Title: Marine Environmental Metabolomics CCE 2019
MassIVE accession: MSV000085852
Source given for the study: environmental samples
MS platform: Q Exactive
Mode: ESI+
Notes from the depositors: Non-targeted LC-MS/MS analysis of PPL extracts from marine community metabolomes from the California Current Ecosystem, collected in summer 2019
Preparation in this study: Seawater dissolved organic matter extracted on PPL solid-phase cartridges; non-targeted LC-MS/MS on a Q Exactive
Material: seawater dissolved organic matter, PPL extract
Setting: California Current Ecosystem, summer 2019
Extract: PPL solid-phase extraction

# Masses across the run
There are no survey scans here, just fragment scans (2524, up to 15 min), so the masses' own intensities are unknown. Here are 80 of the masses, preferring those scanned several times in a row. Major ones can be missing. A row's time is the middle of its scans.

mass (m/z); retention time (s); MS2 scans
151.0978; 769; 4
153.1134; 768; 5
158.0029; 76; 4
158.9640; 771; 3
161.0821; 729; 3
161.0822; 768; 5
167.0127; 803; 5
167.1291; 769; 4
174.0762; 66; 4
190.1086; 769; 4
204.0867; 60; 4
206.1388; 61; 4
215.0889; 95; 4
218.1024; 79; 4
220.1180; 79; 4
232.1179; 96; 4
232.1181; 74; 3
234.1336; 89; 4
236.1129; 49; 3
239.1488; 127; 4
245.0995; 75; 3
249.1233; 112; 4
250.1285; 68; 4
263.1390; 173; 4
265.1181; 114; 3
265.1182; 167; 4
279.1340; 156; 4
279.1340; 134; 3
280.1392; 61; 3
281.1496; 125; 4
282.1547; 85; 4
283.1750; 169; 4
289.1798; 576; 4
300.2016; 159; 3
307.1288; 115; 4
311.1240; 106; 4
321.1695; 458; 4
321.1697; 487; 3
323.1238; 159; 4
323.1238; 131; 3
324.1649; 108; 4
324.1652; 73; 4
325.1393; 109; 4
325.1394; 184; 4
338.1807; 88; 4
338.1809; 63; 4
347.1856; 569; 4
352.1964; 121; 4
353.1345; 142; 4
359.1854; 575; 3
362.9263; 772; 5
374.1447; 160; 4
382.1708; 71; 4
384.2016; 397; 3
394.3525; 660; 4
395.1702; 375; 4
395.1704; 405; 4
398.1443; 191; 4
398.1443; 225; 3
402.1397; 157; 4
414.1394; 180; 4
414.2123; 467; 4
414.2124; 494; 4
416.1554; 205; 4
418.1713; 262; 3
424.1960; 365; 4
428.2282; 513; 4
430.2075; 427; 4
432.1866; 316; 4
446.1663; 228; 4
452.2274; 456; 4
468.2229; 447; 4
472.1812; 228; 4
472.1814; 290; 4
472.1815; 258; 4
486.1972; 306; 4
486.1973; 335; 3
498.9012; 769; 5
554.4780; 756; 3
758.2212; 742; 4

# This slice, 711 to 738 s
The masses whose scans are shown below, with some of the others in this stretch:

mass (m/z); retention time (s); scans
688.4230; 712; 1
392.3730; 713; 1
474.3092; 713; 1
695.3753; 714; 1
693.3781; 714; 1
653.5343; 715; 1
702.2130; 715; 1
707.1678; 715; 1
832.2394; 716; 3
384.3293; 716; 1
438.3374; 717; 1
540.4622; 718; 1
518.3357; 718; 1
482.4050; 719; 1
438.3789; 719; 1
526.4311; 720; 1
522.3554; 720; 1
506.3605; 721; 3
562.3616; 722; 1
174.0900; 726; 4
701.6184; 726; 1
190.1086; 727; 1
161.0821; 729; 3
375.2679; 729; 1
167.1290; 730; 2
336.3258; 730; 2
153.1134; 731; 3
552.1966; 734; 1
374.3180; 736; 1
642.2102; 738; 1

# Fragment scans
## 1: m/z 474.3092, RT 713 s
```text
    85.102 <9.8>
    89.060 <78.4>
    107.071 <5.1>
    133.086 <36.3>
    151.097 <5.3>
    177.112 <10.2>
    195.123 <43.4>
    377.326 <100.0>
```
Tentatively CCCCCCCCCCCCCOCCOCCOCCOCCOS(=O)(=O)O or a related isomer (C21H44O8S, [M+NH4]+). (p = 0.63). Class: Organic sulfuric acids and derivatives.
Peaks:
  377.326: C21H45O5+ (loss of H3NO3S)
  195.123: C8H19O5+
  177.112: C8H17O4+
  151.097: C6H15O4+
  133.086: C6H13O3+
  107.071: C4H11O3+
  89.060: C4H9O2+
  85.102: C6H13+

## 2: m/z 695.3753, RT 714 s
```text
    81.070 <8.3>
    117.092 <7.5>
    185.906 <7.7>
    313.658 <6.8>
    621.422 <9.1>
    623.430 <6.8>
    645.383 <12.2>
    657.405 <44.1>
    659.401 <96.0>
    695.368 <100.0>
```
Neutral losses: HCl to 659.401. By mass alone: 117.092 C6H13O2+, 81.070 C6H9+. Formula: undetermined. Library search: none.

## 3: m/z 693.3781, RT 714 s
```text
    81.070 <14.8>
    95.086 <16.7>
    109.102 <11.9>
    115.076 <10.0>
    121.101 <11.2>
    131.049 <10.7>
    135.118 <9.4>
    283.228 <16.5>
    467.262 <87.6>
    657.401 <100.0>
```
By mass alone: 135.118 C10H15+, 121.101 C9H13+, 109.102 C8H13+, 95.086 C7H11+, 81.070 C6H9+. Formula: undetermined. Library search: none.

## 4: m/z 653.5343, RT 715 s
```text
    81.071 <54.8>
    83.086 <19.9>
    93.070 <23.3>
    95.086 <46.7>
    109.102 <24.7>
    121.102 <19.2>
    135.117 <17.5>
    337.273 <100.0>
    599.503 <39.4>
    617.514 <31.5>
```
Tentative composition C39H73O7+. (p = 0.89).
Peaks:
  617.514: C39H69O5+ (loss of 2 H2O)
  135.117: C10H15+
  121.102: C9H13+
  109.102: C8H13+
  95.086: C7H11+
  93.070: C7H9+
  83.086: C6H11+
  81.071: C6H9+

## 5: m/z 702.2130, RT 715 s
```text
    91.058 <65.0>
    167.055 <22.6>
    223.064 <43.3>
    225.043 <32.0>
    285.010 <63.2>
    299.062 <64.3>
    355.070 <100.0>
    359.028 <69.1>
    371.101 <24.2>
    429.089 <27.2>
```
Likely siloxane background ion. (p = 0.95)

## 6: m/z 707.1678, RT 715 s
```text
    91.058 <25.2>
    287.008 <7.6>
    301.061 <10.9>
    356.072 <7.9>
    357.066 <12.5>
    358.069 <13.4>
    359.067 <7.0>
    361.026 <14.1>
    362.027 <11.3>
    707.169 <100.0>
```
Formula: undetermined. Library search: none.

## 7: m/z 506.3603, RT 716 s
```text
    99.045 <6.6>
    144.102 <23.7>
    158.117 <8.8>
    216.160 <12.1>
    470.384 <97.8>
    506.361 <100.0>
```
Neutral losses: HCl to 470.384. By mass alone: 144.102 C7H14NO2+, 99.045 C5H7O2+. Formula: undetermined. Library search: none.

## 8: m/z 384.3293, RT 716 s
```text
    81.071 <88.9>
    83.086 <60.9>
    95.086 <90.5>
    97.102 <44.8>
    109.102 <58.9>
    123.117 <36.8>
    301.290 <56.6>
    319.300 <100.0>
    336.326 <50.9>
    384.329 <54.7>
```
C23H46NOS+; most likely C23H45NOS as [M+H]+. No structure assigned. (p = 0.85).
Peaks:
  384.329: C23H46NOS+ precursor
  336.326: C22H42NO+ (loss of CH4S)
  319.300: C22H39O+
  301.290: C22H37+
  123.117: C9H15+
  109.102: C8H13+
  97.102: C7H13+
  95.086: C7H11+
  83.086: C6H11+
  81.071: C6H9+

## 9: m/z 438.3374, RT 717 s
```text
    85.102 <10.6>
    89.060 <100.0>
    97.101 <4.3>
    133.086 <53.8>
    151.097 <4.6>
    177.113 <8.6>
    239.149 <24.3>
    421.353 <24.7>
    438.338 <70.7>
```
By mass alone: 133.086 C6H13O3+, 89.060 C4H9O2+, 85.102 C6H13+. Commonly read as 133.086 (polyethylene glycol unit), 89.060 (polyethylene glycol unit), though other structures fit. Formula: undetermined. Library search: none.

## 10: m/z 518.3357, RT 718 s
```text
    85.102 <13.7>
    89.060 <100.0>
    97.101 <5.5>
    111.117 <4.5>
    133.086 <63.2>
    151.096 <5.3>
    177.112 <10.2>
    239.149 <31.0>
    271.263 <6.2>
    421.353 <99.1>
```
Likely CCCCCCCCCCCCCOCCOCCOCCOCCOCCOS(=O)(=O)O or a close isomer (C23H48O9S, [M+NH4]+). (p = 0.70). Class: Organic sulfuric acids and derivatives.
Peaks:
  421.353: C23H49O6+ (loss of H3NO3S)
  271.263: C17H35O2+
  239.149: C10H23O6+
  177.112: C8H17O4+
  151.096: C6H15O4+
  133.086: C6H13O3+
  111.117: C8H15+
  97.101: C7H13+
  89.060: C4H9O2+
  85.102: C6H13+

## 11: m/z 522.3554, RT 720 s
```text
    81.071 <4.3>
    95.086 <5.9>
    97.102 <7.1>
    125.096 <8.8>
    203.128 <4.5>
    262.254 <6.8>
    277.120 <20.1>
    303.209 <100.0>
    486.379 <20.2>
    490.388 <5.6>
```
Candidate ion formulas, none certain: C26H53NO7P+, score 0.55. Top candidate: [M+H]+ of C26H52NO7P. If C26H53NO7P+: assigned ions: 303.209 C16H32O3P+, 277.120 C12H22O5P+, 262.254 C18H32N+, 203.128 C10H19O4+, 125.096 C8H13O+, 97.102 C7H13+, 95.086 C7H11+, 81.071 C6H9+. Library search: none.

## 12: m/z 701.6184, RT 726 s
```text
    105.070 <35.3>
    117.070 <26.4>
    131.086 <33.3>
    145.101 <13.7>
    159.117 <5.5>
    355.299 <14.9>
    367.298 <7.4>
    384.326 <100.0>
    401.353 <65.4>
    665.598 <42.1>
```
Tentative composition C44H81N2O4+. (p = 0.67). Class: Fatty Acyls.
Peaks:
  665.598: C44H77N2O2+ (loss of 2 H2O)
  401.353: C26H45N2O+
  367.298: C21H39N2O3+
  159.117: C12H15+
  145.101: C11H13+
  131.086: C10H11+
  117.070: C9H9+
  105.070: C8H9+

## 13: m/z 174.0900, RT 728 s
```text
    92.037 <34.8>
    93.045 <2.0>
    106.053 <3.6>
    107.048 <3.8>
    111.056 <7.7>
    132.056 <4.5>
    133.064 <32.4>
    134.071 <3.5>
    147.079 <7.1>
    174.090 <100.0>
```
Neutral losses: HCN to 147.079. By mass alone: 134.071 C7H8N3+, 132.056 C7H6N3+. Formula: undetermined. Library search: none.

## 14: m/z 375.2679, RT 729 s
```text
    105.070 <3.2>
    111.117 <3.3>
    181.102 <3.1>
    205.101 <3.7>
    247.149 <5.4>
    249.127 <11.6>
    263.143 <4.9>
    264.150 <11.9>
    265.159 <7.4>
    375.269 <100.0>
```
Tentative composition C27H35O+. A better scan would help confirm this.

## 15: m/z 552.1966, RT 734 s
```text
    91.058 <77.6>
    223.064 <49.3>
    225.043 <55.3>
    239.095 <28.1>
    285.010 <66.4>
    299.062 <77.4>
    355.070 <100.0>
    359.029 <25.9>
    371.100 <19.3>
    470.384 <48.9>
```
Likely siloxane background ion. (p = 0.95)

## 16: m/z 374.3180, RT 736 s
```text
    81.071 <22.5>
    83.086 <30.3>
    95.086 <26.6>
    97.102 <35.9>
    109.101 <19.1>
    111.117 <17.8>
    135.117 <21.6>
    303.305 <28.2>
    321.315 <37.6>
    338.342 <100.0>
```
Neutral losses: HCl to 338.342. By mass alone: 135.117 C10H15+, 111.117 C8H15+, 109.101 C8H13+, 97.102 C7H13+, 95.086 C7H11+, 83.086 C6H11+, 81.071 C6H9+. Formula: undetermined. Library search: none.

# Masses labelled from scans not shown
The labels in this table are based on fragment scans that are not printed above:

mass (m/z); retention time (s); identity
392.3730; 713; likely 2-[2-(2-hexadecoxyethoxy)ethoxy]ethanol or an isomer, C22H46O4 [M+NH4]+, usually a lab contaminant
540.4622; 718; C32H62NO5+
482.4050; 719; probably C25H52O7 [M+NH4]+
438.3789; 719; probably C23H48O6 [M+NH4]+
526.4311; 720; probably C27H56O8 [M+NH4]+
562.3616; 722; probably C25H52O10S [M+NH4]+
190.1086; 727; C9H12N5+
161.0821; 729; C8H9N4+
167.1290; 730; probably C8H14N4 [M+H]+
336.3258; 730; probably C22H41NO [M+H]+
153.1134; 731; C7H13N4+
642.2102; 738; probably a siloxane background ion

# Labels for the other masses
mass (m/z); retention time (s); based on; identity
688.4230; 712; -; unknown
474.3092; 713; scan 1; tentatively CCCCCCCCCCCCCOCCOCCOCCOCCOS(=O)(=O)O or an isomer, C21H44O8S [M+NH4]+, usually a lab contaminant
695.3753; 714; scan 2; unknown
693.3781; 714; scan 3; unknown
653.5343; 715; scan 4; tentatively C39H73O7+
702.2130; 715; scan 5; probably a siloxane background ion
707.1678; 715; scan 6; unknown
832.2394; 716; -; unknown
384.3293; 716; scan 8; probably C23H45NOS [M+H]+
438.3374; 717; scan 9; unknown
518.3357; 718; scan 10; likely CCCCCCCCCCCCCOCCOCCOCCOCCOCCOS(=O)(=O)O or an isomer, C23H48O9S [M+NH4]+, usually a lab contaminant
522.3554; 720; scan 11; unknown
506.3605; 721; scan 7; unknown
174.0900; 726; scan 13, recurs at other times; unknown (perhaps background, or a peak's tail)
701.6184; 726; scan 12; tentatively C44H81N2O4+
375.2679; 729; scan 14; tentatively C27H35O+
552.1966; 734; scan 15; probably a siloxane background ion
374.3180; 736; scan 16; unknown